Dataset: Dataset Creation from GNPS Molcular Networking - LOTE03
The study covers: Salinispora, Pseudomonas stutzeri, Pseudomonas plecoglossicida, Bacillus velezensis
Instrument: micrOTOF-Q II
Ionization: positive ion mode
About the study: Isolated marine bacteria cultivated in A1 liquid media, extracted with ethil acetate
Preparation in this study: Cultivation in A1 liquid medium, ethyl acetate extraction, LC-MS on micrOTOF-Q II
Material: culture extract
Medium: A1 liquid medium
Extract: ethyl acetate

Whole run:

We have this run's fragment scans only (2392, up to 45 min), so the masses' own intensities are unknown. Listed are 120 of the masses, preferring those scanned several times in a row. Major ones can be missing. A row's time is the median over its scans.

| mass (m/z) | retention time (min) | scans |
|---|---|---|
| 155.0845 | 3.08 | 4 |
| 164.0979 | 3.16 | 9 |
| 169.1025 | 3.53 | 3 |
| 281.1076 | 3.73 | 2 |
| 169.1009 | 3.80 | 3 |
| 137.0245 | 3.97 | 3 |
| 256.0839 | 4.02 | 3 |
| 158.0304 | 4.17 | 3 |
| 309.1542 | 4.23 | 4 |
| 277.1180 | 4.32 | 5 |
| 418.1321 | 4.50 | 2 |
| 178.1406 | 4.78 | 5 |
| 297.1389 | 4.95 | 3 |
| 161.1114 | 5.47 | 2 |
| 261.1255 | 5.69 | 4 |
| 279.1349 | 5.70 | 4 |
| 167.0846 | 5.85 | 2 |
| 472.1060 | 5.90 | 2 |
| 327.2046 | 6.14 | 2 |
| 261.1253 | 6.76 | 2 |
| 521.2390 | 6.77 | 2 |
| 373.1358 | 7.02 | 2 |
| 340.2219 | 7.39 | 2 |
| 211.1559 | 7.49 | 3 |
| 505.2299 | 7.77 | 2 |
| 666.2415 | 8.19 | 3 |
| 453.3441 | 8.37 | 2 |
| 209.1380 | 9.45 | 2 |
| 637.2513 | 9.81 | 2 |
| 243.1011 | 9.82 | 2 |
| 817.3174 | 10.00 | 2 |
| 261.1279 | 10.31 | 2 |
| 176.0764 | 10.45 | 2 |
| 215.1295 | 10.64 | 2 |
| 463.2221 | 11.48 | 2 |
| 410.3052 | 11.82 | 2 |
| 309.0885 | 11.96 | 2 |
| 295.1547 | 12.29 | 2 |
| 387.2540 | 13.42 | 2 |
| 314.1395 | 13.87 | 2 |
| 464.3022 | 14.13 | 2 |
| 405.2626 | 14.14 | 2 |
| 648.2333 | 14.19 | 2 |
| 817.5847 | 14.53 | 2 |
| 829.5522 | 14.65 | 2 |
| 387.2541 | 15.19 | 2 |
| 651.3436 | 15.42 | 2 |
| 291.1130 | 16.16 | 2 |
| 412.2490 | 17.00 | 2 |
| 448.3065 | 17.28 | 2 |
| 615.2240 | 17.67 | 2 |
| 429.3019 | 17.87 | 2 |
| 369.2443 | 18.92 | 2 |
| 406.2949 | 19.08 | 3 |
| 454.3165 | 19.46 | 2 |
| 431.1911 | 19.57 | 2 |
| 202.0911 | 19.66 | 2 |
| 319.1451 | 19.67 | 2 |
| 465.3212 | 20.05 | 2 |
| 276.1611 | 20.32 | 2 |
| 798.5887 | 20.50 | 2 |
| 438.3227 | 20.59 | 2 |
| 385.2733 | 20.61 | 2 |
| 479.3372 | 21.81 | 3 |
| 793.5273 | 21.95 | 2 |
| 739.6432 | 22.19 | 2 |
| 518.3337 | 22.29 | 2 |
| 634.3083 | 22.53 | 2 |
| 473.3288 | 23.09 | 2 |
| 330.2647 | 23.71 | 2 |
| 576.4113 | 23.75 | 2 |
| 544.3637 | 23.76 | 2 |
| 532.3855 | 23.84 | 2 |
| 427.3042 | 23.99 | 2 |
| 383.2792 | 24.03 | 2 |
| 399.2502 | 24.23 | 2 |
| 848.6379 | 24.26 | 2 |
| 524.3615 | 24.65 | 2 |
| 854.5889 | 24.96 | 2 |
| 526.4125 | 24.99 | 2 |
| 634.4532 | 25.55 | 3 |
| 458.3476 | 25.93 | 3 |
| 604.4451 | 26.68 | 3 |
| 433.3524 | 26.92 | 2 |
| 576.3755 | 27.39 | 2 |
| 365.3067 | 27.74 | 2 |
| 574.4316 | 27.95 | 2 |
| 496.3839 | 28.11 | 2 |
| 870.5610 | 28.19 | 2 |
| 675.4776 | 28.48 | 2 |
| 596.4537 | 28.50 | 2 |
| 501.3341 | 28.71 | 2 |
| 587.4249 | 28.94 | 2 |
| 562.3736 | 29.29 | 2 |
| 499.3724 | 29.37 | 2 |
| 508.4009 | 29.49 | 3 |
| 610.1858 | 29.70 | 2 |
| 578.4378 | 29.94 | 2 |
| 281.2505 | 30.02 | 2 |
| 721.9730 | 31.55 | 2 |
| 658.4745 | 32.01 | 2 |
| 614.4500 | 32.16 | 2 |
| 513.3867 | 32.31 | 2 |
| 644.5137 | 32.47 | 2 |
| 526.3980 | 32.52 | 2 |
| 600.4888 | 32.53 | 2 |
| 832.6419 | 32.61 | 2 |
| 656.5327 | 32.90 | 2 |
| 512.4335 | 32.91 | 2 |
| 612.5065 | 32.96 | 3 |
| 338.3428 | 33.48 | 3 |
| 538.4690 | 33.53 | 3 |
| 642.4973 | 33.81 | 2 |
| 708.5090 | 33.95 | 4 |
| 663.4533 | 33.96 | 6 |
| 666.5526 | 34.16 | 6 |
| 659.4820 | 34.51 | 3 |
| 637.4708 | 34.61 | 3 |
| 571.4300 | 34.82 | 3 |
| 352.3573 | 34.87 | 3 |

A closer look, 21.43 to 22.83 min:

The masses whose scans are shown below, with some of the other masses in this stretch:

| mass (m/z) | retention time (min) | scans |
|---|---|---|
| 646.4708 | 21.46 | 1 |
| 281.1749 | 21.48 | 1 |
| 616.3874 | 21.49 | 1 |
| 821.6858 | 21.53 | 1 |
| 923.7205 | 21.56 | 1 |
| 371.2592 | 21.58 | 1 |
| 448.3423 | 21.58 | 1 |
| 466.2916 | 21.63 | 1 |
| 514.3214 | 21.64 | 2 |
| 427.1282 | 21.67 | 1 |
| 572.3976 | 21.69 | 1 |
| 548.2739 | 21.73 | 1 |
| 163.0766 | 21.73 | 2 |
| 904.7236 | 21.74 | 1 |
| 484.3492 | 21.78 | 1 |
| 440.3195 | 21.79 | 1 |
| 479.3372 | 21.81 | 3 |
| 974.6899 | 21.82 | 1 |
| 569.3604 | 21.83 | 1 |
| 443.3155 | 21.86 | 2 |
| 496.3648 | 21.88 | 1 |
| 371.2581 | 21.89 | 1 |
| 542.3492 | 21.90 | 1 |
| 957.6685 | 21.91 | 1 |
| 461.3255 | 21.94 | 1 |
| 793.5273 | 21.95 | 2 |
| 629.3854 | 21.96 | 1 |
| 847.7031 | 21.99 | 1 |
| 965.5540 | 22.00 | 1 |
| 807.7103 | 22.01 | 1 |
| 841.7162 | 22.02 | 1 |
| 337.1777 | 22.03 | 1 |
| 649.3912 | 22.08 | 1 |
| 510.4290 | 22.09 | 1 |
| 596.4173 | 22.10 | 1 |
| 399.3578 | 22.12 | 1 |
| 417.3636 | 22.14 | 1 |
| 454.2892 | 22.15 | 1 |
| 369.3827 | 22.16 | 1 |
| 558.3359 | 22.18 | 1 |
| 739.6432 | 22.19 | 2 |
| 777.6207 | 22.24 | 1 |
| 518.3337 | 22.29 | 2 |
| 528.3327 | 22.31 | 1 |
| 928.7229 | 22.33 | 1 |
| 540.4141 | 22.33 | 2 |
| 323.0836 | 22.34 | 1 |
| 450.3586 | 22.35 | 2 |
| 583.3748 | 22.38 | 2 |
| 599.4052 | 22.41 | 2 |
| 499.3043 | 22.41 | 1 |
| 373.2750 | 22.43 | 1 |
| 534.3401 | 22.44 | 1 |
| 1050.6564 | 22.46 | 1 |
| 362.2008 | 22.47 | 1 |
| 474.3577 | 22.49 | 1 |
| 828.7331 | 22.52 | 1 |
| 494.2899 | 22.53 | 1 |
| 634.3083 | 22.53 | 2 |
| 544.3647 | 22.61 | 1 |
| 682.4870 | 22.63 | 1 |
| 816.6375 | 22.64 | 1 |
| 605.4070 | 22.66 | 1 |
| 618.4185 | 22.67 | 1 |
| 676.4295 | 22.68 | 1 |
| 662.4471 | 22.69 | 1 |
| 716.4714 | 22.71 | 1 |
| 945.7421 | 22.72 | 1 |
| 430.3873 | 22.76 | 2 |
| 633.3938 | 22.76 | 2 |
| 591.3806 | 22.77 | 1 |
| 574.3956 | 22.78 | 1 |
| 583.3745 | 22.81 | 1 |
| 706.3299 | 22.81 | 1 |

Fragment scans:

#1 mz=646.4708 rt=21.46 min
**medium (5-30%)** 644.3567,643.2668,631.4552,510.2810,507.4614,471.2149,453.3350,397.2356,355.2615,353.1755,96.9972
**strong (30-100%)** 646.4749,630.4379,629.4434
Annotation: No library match. No confident formula. Neutral losses: NH3 to 629.4434.

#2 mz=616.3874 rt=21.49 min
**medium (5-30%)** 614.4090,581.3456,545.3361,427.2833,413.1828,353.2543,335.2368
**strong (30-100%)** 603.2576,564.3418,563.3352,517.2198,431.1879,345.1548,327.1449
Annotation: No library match. Ranked ion formulas (unconfirmed): C35H54NO8+ 0.10.

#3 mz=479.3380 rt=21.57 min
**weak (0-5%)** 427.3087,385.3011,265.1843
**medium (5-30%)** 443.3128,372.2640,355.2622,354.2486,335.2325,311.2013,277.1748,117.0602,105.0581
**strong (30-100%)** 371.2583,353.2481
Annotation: C28H47O6+; most likely C28H46O6 as [M+H]+. No structure assigned. Much of the strong signal is not assigned to this ion.

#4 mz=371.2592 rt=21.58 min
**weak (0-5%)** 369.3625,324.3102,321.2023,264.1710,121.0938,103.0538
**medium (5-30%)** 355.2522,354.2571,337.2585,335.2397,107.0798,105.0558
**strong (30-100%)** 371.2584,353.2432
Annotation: Ion formula probably C24H35O3+. May be an in-source fragment.

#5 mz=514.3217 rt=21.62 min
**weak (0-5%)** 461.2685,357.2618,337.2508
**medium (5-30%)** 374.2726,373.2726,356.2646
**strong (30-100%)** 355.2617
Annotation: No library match. Ranked ion formulas (unconfirmed): C27H48NO6S+ 0.39.

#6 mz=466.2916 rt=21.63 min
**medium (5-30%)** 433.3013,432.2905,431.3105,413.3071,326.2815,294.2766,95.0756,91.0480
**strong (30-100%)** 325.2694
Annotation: Ion formula probably C22H45NO7P+.

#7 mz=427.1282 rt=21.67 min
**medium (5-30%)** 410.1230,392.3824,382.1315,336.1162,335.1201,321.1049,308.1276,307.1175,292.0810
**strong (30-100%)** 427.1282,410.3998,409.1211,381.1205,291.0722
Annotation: C15H17F2N8O5+ fits the precursor's mass; [M+H]+ of C15H16F2N8O5. Structure not assigned.
Fragment ions:
- 427.1282 = C15H17F2N8O5+ (precursor)
- 409.1211 = C15H15F2N8O4+ (H2O lost)
- 382.1315 = C14H16F2N8O3+•
- 381.1205 = C14H16FN7O5+•

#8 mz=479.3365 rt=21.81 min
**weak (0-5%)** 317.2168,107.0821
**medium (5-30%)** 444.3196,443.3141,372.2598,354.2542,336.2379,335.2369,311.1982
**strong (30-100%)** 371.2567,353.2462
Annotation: C28H47O6+; most likely C28H46O6 as [M+H]+. No structure assigned. Much of the strong signal is not assigned to this ion.

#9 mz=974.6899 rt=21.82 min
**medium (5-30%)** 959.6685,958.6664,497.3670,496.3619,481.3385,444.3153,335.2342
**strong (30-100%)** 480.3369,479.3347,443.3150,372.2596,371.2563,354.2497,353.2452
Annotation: This mass peaks at the same time as that of scan 3, and the two masses fit one molecule, C28H46O6, as [M+H]+ there and [2M+NH4]+ here. The ion is then C56H96NO12+.
Fragment ions:
- 959.6685 = C55H93NO12+•
- 958.6664 = C55H92NO12+ (CH4 lost)
- 497.3670 = C25H53O9+
- 496.3619 = C28H50NO6+
- 480.3369 = C35H44O+•
- 443.3150 = C28H43O4+
- 371.2563 = C24H35O3+
- 354.2497 = C16H36NO7+

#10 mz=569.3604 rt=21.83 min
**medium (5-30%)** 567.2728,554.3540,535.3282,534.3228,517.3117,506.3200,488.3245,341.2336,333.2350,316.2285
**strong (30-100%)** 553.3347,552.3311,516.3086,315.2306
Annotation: Ion formula probably C33H49N2O6+.
Fragment ions:
- 552.3311 = C33H46NO6+ (NH3 lost)
- 535.3282 = C33H45NO5+•
- 534.3228 = C33H44NO5+ (H2O + NH3 lost)
- 516.3086 = C33H42NO4+ (2 H2O + NH3 lost)
- 488.3245 = C28H44N2O5+•
- 341.2336 = C19H33O5+
- 333.2350 = C23H29N2+
- 316.2285 = C20H30NO2+
- 315.2306 = C21H31O2+

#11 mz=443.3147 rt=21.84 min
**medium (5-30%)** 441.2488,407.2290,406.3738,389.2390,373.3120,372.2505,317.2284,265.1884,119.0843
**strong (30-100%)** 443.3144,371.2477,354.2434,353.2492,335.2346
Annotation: This mass peaks at the same time as that of scan 3, and the two masses fit one molecule, C28H46O6, as [M+H]+ there and [M+H-2H2O]+ here. Without that clue: Ion formula probably C26H44NaO4+.

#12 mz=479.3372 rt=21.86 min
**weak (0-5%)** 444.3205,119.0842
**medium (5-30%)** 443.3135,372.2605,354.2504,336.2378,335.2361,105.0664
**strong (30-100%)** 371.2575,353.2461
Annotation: C28H47O6+; most likely C28H46O6 as [M+H]+. No structure assigned. Much of the strong signal is not assigned to this ion.

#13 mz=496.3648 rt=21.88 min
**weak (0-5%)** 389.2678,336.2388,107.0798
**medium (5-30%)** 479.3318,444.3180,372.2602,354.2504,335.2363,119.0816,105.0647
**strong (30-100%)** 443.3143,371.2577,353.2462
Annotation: This mass peaks at the same time as that of scan 3, and the two masses fit one molecule, C28H46O6, as [M+H]+ there and [M+NH4]+ here. The ion is then C28H50NO6+.

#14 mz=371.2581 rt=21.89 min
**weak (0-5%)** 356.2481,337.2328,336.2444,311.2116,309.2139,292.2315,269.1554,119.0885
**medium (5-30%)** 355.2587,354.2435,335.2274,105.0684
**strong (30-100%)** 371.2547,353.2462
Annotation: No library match. No confident formula. Neutral losses: H2O to 353.2462.

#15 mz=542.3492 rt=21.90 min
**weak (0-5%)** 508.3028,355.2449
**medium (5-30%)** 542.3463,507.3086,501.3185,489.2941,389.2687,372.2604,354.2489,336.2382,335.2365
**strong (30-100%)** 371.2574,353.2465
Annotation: C32H48NO6+; most likely C32H44O6 as [M+NH4]+. No structure assigned. Class: Steroids and steroid derivatives.
Fragment ions:
- 542.3463 = C32H48NO6+ (precursor)
- 508.3028 = C31H42NO5+
- 507.3086 = C32H43O5+ (H2O + NH3 lost)
- 501.3185 = C30H45O6+ (C2H3N lost)
- 389.2687 = C24H37O4+ (C8H11NO2 lost)
- 371.2574 = C24H35O3+ (C8H13NO3 lost)
- 353.2465 = C24H33O2+ (C8H15NO4 lost)
- 335.2365 = C24H31O+

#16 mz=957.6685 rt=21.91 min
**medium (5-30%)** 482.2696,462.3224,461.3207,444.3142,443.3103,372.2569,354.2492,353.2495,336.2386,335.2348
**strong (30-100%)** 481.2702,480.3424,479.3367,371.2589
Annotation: C56H93O12+; most likely C28H46O6 as [2M+H]+. No structure assigned. Class: Steroids and steroid derivatives. Another ion of the same compound would help confirm this.
Fragment ions:
- 479.3367 = C28H47O6+
- 461.3207 = C35H41+
- 371.2589 = C24H35O3+
- 353.2495 = C24H33O2+

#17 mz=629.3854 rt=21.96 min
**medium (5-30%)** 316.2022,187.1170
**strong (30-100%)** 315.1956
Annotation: The ion is C40H53O6+.
Fragment ions:
- 316.2022 = C20H28O3+•
- 315.1956 = C20H27O3+

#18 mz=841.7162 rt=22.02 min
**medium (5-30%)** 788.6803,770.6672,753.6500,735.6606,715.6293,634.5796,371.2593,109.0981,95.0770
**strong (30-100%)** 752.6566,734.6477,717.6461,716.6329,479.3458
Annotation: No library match. No confident formula.

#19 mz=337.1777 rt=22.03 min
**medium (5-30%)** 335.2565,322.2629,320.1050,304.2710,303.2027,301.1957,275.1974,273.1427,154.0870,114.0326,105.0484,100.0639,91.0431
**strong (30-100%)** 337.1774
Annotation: Ion formula probably C20H26NaO3+. Another ion of the same compound would help confirm this.

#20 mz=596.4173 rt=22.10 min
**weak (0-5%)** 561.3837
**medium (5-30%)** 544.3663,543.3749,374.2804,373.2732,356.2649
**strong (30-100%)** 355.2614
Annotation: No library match. No confident formula.

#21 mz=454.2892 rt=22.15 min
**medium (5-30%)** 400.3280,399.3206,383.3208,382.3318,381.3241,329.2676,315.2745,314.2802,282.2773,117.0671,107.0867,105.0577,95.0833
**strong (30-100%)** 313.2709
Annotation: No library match. No confident formula. Neutral losses: C2H8NO4P to 313.2709. By mass alone: 107.0867 C8H11+.

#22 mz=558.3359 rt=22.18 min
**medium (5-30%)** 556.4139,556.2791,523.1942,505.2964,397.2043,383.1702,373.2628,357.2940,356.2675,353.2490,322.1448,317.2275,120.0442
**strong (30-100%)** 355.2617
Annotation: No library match. Ranked ion formulas (unconfirmed): C31H48N3O4S+ 0.08.

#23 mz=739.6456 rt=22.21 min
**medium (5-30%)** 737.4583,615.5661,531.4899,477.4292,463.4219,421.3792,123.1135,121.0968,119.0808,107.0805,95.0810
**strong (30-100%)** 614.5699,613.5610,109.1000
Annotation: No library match. No confident formula. By mass alone: 121.0968 C4H13N2O2+, 119.0808 C4H11N2O2+, 107.0805 C3H11N2O2+.

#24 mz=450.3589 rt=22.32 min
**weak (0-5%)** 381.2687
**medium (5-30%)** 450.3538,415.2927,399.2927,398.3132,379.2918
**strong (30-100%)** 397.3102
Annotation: Ion formula probably C27H48NO4+.
Fragment ions:
- 450.3538 = C27H48NO4+ (precursor)
- 397.3102 = C27H41O2+ (2 H2O + NH3 lost)

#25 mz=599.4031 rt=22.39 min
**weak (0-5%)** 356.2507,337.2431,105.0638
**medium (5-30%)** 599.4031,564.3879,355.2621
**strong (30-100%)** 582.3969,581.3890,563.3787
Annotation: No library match. No confident formula. Neutral losses: H2O to 581.3890, 2 H2O to 563.3787.

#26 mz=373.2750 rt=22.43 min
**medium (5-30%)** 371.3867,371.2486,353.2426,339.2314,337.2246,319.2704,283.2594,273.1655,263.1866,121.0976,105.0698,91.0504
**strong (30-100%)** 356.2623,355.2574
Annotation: Ion formula probably C24H37O3+. Much of the strong signal is not assigned to this ion.

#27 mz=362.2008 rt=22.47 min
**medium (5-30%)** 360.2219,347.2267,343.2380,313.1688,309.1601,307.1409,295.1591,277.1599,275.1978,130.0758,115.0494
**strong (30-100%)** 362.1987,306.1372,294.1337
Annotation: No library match. No confident formula. Neutral losses: C4H8 to 306.1372. By mass alone: 115.0494 C4H7N2O2+.

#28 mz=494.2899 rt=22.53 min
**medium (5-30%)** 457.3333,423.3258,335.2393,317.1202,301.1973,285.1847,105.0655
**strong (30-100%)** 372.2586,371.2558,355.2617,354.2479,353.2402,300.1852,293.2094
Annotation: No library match. No confident formula. By mass alone: 105.0655 C3H9N2O2+.

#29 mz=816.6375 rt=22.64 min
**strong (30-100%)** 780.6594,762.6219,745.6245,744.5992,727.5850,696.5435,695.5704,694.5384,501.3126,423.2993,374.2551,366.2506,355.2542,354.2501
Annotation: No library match. No confident formula. Neutral losses: HCl to 780.6594.

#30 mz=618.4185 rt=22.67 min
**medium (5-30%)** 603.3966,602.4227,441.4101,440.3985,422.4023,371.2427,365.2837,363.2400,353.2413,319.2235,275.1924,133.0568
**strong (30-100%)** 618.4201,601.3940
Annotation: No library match. No confident formula. Neutral losses: NH3 to 601.3940.

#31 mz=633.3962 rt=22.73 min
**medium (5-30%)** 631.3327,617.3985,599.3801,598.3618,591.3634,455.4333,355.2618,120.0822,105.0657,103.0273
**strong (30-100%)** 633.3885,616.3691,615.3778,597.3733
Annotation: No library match. No confident formula. Neutral losses: NH3 to 616.3691, 2 H2O to 597.3733. By mass alone: 105.0657 C3H9N2O2+.

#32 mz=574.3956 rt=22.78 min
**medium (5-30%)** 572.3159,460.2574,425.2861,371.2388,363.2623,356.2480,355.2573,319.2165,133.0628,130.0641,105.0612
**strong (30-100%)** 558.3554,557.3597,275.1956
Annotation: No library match. No confident formula.

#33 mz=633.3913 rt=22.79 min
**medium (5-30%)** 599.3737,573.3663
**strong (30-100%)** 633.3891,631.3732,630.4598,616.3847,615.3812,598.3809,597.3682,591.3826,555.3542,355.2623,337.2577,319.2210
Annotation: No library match. Ranked ion formulas (unconfirmed): C38H53N2O6+ 0.48. Neutral losses: H2O to 615.3812, 2 H2O to 597.3682, C2H2O to 591.3826.

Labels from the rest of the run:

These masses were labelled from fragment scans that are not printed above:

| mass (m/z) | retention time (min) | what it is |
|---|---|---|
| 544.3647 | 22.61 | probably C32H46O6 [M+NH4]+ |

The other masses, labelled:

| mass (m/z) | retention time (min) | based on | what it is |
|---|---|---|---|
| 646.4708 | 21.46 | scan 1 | unlabelled |
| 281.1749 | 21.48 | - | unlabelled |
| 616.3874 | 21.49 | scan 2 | unlabelled |
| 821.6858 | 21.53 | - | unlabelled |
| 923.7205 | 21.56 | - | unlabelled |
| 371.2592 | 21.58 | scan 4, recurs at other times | tentatively C24H35O3+ (perhaps background, or a peak's tail) |
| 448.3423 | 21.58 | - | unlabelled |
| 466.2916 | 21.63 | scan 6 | tentatively C22H45NO7P+ |
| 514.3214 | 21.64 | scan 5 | unlabelled |
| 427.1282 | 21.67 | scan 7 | probably C15H16F2N8O5 [M+H]+ |
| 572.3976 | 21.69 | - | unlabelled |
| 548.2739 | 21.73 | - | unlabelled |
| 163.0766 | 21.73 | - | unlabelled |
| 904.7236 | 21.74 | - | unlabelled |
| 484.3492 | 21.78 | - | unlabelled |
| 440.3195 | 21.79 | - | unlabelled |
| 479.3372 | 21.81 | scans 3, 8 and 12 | probably C28H46O6 [M+H]+ (the spectrum may be mixed) |
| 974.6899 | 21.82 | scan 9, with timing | probably [2M+NH4]+ of the molecule that gives 479.3372 (C28H46O6) |
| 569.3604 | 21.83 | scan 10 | tentatively C33H49N2O6+ |
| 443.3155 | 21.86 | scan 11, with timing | tentatively C26H44NaO4+, though it may just be [M+H-2H2O]+ of the molecule that gives 479.3372 (C28H46O6) |
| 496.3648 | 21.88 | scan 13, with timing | probably [M+NH4]+ of the molecule that gives 479.3372 (C28H46O6) |
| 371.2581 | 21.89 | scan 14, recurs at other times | unlabelled (perhaps background, or a peak's tail) |
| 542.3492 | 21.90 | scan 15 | probably C32H44O6 [M+NH4]+ |
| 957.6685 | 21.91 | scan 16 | probably C28H46O6 [2M+H]+ |
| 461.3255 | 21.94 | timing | probably [M+H-H2O]+ of the molecule that gives 957.6685 (C28H46O6) |
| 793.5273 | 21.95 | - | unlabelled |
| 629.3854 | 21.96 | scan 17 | C40H53O6+ |
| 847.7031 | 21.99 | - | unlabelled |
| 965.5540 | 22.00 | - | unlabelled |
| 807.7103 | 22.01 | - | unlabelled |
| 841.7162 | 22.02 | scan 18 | unlabelled |
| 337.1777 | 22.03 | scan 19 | tentatively C20H26NaO3+ |
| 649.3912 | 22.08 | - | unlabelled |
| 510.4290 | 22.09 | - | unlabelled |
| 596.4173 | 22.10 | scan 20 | unlabelled |
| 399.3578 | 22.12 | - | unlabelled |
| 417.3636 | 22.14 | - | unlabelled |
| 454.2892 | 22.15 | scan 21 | unlabelled |
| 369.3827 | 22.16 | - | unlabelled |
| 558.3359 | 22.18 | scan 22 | unlabelled |
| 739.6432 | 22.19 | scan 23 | unlabelled |
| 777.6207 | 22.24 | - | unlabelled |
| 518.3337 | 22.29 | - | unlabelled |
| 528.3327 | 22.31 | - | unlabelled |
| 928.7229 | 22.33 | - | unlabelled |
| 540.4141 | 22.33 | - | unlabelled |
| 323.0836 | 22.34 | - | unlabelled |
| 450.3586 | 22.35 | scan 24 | tentatively C27H48NO4+ |
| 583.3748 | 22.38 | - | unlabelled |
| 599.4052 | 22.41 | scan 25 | unlabelled |
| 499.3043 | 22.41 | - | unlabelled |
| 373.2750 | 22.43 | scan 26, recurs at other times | tentatively C24H37O3+ (the spectrum may be mixed) (perhaps background, or a peak's tail) |
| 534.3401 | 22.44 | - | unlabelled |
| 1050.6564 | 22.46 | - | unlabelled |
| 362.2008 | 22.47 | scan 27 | unlabelled |
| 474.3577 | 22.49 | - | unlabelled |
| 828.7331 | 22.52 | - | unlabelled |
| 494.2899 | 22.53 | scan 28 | unlabelled |
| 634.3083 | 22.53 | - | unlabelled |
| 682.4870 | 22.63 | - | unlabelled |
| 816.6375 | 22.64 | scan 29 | unlabelled |
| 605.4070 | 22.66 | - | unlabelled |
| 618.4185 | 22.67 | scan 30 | unlabelled |
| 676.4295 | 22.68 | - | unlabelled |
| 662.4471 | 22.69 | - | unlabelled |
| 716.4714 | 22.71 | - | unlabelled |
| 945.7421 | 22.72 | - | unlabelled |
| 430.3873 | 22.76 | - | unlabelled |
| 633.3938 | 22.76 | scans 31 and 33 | unlabelled |
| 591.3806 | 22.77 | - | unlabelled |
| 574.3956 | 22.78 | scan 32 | unlabelled |
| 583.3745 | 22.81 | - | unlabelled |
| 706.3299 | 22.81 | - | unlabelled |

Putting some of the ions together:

- At 21.81 min, 3 masses probably come from one molecule, C28H46O6: 479.3372 [M+H]+, 496.3648 [M+NH4]+ and 974.6899 [2M+NH4]+.
- At 21.91 min, 2 masses probably come from one molecule, C28H46O6: 957.6685 [2M+H]+ and 461.3255 [M+H-H2O]+.